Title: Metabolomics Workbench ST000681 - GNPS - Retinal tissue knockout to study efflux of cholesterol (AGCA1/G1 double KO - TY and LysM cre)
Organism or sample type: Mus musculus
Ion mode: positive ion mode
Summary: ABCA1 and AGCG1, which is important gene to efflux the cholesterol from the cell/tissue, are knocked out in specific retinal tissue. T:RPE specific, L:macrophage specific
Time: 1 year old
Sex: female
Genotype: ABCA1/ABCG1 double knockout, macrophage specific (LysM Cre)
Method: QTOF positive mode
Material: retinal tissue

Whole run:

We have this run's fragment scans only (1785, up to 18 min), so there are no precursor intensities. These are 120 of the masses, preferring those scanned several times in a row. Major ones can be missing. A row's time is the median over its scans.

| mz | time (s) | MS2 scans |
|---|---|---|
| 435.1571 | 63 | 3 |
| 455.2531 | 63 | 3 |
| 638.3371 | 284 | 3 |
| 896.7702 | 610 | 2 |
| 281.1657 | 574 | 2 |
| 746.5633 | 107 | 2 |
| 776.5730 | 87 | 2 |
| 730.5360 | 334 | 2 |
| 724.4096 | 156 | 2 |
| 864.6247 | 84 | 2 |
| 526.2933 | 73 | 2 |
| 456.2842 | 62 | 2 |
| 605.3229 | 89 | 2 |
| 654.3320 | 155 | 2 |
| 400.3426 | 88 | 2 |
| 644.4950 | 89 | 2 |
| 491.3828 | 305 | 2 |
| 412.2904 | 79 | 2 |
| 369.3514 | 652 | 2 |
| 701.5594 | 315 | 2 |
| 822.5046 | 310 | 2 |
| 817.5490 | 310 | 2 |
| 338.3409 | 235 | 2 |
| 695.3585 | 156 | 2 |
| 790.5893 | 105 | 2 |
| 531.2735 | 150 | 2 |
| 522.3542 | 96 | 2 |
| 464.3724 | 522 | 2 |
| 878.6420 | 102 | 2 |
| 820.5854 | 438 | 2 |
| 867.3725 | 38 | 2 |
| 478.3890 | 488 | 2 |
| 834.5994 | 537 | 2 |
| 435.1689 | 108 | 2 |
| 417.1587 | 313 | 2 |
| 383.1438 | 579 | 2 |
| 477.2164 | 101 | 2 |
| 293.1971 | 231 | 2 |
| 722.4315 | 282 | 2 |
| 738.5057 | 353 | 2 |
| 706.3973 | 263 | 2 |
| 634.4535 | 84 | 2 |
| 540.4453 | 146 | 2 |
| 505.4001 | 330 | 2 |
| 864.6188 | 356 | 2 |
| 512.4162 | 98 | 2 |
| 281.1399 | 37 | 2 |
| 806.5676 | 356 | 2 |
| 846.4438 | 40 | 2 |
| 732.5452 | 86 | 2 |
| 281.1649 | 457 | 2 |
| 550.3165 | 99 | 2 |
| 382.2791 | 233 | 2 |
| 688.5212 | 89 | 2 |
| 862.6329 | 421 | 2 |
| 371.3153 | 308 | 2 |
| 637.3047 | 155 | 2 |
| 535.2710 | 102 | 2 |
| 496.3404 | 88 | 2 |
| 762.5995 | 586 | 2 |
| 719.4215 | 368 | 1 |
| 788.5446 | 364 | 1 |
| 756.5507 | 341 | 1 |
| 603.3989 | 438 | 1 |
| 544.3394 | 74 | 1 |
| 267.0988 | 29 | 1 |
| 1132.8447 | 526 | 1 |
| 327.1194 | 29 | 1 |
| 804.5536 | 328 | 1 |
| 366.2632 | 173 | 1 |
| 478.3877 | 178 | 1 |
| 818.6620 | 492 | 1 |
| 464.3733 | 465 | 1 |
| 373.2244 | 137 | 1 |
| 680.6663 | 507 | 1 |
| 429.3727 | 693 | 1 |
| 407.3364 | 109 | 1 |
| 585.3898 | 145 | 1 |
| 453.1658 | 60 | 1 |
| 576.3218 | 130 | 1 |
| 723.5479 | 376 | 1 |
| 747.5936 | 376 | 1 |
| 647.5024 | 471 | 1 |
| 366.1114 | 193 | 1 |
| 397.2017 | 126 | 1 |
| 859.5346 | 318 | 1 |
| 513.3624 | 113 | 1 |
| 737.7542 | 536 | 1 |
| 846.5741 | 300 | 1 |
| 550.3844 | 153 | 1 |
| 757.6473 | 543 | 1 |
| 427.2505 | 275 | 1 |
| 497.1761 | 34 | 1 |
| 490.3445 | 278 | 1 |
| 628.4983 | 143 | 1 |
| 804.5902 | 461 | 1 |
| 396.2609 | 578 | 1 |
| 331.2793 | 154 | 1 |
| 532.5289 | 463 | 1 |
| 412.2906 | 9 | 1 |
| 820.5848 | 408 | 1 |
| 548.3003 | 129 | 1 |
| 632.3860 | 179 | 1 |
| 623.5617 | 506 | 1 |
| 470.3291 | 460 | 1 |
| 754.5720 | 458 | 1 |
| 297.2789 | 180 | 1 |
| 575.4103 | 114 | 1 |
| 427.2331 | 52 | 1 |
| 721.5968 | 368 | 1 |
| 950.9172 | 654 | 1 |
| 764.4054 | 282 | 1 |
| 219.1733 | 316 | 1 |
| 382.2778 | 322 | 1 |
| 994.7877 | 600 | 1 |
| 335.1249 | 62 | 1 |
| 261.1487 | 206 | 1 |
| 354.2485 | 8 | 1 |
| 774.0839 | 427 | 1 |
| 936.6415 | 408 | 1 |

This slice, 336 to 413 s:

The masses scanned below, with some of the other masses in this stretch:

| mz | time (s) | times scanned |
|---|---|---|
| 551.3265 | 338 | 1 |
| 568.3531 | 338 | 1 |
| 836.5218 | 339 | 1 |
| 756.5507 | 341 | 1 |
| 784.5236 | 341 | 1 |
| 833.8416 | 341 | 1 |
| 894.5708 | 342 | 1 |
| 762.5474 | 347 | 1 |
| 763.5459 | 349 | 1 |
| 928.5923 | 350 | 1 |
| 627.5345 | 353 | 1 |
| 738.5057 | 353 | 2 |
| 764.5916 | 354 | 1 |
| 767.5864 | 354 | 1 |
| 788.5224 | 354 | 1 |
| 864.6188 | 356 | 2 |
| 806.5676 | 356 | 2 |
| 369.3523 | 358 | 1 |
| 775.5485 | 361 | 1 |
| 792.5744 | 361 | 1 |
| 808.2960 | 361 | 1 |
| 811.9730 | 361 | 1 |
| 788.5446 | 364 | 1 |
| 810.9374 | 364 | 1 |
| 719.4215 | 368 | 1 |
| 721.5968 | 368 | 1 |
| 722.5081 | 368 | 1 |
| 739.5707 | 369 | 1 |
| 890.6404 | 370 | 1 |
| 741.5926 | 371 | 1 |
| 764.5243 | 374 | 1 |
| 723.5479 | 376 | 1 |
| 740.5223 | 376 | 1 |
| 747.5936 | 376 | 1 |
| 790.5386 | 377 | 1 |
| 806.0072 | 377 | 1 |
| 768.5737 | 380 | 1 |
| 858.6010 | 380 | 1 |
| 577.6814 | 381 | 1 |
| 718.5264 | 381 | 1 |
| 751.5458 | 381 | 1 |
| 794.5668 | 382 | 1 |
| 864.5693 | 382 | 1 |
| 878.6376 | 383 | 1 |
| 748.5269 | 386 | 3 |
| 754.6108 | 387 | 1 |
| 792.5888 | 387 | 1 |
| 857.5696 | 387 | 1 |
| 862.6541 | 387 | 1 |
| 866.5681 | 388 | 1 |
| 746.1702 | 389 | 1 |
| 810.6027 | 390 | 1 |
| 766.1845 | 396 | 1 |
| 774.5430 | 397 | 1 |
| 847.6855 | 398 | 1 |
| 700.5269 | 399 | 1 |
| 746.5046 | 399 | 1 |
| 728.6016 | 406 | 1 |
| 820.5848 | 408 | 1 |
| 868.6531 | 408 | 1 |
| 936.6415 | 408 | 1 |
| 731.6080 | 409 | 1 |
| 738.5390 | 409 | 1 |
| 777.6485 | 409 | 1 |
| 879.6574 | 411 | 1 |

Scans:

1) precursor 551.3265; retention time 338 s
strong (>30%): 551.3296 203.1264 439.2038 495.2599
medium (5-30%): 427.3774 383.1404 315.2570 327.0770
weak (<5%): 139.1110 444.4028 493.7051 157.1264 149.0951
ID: Tentative composition C34H48O4P+.

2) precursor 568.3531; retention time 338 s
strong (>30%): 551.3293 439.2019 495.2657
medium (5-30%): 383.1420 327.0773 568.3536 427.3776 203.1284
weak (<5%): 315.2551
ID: Ion C34H51NO4P+, likely [M+NH4]+ of C34H47O4P; structure open.
Chance of each structure for C34H47O4P [M+NH4]+:
bis(2,4-ditert-butylphenyl) phenyl phosphate, CC(C)(C)c1ccc(OP(=O)(Oc2ccccc2)Oc2ccc(C(C)(C)C)cc2C(C)(C)C)c(C(C)(C)C)c1, p=22%
CC(C)(C)c1ccc(OP(=O)(Oc2ccc(C(C)(C)C)cc2)Oc2ccc(C(C)(C)C)cc2C(C)(C)C)cc1 (in silico), p=12%
none of these, p=66%
Fragment ions:
568.3536 C34H51NO4P+ precursor
551.3293 C34H48O4P+ (NH3 lost)
495.2657 C30H40O4P+ (C4H11N lost)
439.2019 C26H32O4P+ (C8H19N lost)
383.1420 C22H24O4P+ (C12H27N lost)
327.0773 C18H16O4P+

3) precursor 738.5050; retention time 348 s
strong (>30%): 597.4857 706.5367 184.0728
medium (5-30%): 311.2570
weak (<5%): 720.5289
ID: Ion formula C41H73NO8P+; adduct and structure open. Class: Glycerophospholipids.
Fragment ions:
597.4857 C39H65O4+ (C2H8NO4P lost)
311.2570 C19H35O3+
184.0728 C5H15NO4P+

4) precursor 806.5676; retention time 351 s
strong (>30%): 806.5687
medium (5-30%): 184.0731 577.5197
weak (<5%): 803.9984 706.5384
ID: Ion C46H81NO8P+, likely [M+H]+ of C46H80NO8P; structure open. Class: Glycerophospholipids.
Fragment ions:
806.5687 C46H81NO8P+ precursor
577.5197 C37H69O4+
184.0731 C5H15NO4P+

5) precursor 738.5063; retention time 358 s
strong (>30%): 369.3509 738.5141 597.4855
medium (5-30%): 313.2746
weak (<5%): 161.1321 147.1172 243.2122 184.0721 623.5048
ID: Fragments are those of a phosphatidylethanolamine. Mass fits PE 36:5, C41H72NO8P, as [M+H]+. Only the total of carbons and double bonds is known.
Fragment ions:
738.5141 C41H73NO8P+ precursor
369.3509 C27H45+
313.2746 C19H37O3+

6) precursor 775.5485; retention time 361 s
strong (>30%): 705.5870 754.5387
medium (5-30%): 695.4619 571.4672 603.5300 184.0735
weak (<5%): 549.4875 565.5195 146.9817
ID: Tentative composition C42H80O10P+. Much of the strong signal is not assigned to this ion.

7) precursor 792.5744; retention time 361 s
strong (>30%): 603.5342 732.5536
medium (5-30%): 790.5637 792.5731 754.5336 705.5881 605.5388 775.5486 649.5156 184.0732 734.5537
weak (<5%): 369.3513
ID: Ion formula C42H83NO10P+; adduct and structure open. Class: Glycerophospholipids.
Fragment ions:
792.5731 C42H83NO10P+ precursor
775.5486 C42H80O10P+ (NH3 lost)
732.5536 C40H79NO8P+ (C2H4O2 lost)
649.5156 C36H74O7P+ (C6H9NO3 lost)
603.5342 C39H71O4+
184.0732 C5H15NO4P+

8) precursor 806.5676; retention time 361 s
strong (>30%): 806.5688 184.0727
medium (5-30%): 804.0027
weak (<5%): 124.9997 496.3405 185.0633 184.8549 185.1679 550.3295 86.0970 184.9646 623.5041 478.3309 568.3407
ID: phosphatidylcholine; PC 38:6; C46H80NO8P; [M+H]+.
Fragment ions:
806.5688 C46H81NO8P+ precursor
550.3295 C30H49NO6P+
184.0727 C5H15NO4P+
124.9997 C2H6O4P+

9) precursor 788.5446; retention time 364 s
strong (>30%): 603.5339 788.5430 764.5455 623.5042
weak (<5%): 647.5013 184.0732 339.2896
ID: phosphatidylserine; PS 36:2; C42H78NO10P; [M+H]+.
Fragment ions:
788.5430 C42H79NO10P+ precursor
647.5013 C36H72O7P+ (C6H7NO3 lost)
603.5339 C39H71O4+ (C3H8NO6P lost)

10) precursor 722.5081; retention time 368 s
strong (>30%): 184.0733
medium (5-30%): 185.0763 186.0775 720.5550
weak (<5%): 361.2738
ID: Ion formula C41H73NO7P+; adduct and structure open. Class: Glycerophospholipids.
Fragment ions:
184.0733 C5H15NO4P+

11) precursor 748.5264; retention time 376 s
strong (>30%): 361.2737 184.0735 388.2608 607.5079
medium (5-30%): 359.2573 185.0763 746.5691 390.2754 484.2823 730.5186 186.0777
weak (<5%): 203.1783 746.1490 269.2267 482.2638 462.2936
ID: Ion formula C43H75NO7P+; adduct and structure open. Class: Glycerophospholipids.
Fragment ions:
730.5186 C43H73NO6P+ (H2O lost)
607.5079 C41H67O3+ (C2H8NO4P lost)
484.2823 C25H43NO6P+
390.2754 C20H41NO4P+
361.2737 C23H37O3+
359.2573 C23H35O3+
203.1783 C15H23+
184.0735 C5H15NO4P+

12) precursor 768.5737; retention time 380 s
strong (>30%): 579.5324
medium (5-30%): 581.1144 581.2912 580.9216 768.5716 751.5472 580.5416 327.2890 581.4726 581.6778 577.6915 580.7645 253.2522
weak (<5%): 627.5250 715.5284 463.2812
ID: Fragments are those of a phosphatidylglycerol (or its isomer BMP). Mass fits PG 34:0, C40H79O10P, as [M+NH4]+.
Fragment ions:
768.5716 C40H83NO10P+ precursor
751.5472 C40H80O10P+ (NH3 lost)
579.5324 C37H71O4+
327.2890 C20H39O3+
253.2522 C17H33O+

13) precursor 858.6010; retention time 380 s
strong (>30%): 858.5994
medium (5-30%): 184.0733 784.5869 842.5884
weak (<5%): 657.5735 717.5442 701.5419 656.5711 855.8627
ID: Fragments are those of a phosphatidylcholine. Mass fits PC 42:8, C50H84NO8P, as [M+H]+.
Fragment ions:
858.5994 C50H85NO8P+ precursor
184.0733 C5H15NO4P+

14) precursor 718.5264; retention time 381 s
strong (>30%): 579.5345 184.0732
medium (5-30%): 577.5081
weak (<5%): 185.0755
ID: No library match. Formula candidates: C34H78N3O8P2+, score 0.11. Precursor loses C2H8NO4P to 577.5081.

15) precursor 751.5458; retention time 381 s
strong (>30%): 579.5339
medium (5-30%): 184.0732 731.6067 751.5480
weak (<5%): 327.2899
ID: Comes out with scan 12, and together they fit one molecule, C40H79O10P, as [M+NH4]+ there and [M+H]+ here. So this ion is probably C40H80O10P+.
Fragment ions:
751.5480 C40H80O10P+ precursor
579.5339 C37H71O4+ (C3H9O6P lost)

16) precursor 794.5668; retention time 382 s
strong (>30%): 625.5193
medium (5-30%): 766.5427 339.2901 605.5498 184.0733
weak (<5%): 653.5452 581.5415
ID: Ion formula C45H81NO8P+; adduct and structure open. Class: Glycerophospholipids.
Fragment ions:
605.5498 C39H73O4+ (C6H8NO4P lost)
339.2901 C21H39O3+
184.0733 C5H15NO4P+

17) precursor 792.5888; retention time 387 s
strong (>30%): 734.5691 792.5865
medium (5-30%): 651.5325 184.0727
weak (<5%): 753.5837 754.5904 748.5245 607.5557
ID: Tentative composition C46H83NO7P+.

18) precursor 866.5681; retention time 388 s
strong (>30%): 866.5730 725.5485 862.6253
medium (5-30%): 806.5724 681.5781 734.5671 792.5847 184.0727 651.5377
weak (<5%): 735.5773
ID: Tentative composition C51H81NO8P+.

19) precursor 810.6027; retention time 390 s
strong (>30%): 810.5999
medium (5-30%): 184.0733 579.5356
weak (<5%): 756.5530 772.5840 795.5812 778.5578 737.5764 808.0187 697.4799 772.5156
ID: PC 38:4, C46H84NO8P, [M+H]+; phosphatidylcholine by its class-specific fragments.
Fragment ions:
810.5999 C46H85NO8P+ precursor
795.5812 C45H82NO8P+•
772.5840 C43H83NO8P+ (C3H2 lost)
756.5530 C42H79NO8P+ (C4H6 lost)
579.5356 C37H71O4+
184.0733 C5H15NO4P+

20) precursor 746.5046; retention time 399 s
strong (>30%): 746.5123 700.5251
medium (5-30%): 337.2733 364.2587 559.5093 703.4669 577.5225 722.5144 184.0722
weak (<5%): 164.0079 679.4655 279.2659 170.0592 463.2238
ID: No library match. Formula candidates: C41H74NNaO7P+, score 0.10.

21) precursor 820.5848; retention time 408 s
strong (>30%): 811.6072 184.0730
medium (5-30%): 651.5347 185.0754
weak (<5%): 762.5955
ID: Tentative composition C47H83NO8P+. Much of the strong signal is not assigned to this ion.

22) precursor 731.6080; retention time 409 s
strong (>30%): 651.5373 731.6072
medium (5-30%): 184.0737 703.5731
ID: Tentative composition C41H84N2O6P+. Class: Sphingolipids.
Fragment ions:
731.6072 C41H84N2O6P+ precursor
703.5731 C39H80N2O6P+ (C2H4 lost)
651.5373 C39H74NO4P+•
184.0737 C5H15NO4P+

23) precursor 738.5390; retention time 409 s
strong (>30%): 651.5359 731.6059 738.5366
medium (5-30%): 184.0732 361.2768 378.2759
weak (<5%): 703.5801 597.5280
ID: Tentative composition C42H77NO7P+. A better scan would help confirm this.
Fragment ions:
738.5366 C42H77NO7P+ precursor
651.5359 C39H74NO4P+•
378.2759 C19H41NO4P+
184.0732 C5H15NO4P+

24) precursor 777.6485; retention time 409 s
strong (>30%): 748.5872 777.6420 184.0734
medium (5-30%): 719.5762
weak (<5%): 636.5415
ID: Tentative composition C43H90N2O7P+.

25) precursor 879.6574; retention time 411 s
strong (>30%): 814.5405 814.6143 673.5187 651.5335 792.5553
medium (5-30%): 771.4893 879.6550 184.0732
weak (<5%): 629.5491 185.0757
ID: Tentative composition C50H92N2O8P+.

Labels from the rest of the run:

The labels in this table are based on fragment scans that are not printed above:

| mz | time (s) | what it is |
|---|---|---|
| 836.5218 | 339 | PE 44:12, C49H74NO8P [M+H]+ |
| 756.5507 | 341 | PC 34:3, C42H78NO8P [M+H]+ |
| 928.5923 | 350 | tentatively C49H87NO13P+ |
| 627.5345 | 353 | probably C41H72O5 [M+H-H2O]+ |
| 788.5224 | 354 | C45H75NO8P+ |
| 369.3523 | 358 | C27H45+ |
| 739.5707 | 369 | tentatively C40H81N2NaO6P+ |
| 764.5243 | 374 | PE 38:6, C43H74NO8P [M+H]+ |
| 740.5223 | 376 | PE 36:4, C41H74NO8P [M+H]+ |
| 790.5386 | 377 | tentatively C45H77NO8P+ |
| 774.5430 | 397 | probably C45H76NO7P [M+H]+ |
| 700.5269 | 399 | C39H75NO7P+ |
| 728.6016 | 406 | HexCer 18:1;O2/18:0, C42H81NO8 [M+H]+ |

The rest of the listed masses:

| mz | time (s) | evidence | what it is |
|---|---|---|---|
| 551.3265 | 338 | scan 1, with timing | probably [M+H]+ of the molecule that gives 568.3531 (C34H47O4P) |
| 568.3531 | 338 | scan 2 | probably C34H47O4P [M+NH4]+ |
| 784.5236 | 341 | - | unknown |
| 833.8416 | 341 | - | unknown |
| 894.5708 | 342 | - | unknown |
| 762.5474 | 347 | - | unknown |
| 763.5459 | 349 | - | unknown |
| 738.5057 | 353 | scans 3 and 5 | PE 36:5, C41H72NO8P [M+H]+ |
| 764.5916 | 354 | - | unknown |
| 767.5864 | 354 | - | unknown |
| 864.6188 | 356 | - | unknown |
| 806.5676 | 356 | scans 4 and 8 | PC 38:6, C46H80NO8P [M+H]+ |
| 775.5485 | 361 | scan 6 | tentatively C42H80O10P+ (the spectrum may be mixed) |
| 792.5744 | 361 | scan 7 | C42H83NO10P+ |
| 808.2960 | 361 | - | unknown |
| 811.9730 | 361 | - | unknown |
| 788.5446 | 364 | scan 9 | PS 36:2, C42H78NO10P [M+H]+ |
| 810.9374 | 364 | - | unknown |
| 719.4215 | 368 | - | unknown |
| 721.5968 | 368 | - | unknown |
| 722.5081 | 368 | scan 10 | C41H73NO7P+ |
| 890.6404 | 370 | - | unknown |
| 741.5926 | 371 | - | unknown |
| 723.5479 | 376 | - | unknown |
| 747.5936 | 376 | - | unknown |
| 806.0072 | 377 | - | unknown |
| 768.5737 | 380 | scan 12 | PG 34:0 or its isomer BMP, C40H79O10P [M+NH4]+ |
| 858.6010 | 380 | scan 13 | PC 42:8, C50H84NO8P [M+H]+ |
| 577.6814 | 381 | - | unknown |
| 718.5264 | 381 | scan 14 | unknown |
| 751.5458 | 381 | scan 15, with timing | probably [M+H]+ of the molecule that gives 768.5737 (PG 34:0 or its isomer BMP) |
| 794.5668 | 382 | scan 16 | C45H81NO8P+ |
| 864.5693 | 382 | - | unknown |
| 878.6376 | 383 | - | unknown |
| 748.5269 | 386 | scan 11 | C43H75NO7P+ |
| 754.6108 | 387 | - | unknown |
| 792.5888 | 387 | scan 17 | tentatively C46H83NO7P+ |
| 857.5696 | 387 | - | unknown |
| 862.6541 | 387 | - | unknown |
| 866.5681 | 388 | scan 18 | tentatively C51H81NO8P+ |
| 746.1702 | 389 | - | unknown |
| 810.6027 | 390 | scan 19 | PC 38:4, C46H84NO8P [M+H]+ |
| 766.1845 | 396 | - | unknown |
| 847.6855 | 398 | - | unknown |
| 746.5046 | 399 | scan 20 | unknown |
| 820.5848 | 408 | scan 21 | tentatively C47H83NO8P+ (the spectrum may be mixed) |
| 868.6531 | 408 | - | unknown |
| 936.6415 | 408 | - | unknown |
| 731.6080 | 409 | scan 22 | tentatively C41H84N2O6P+ |
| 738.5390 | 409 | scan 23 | tentatively C42H77NO7P+ |
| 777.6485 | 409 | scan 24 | tentatively C43H90N2O7P+ |
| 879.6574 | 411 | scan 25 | tentatively C50H92N2O8P+ |

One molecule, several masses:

- At 338 s, 2 masses probably come from one molecule, C34H47O4P: 568.3531 [M+NH4]+ and 551.3265 [M+H]+.
- At 380 s, 2 masses probably come from one molecule, PG 34:0 or its isomer BMP (C40H79O10P): 768.5737 [M+NH4]+ and 751.5458 [M+H]+.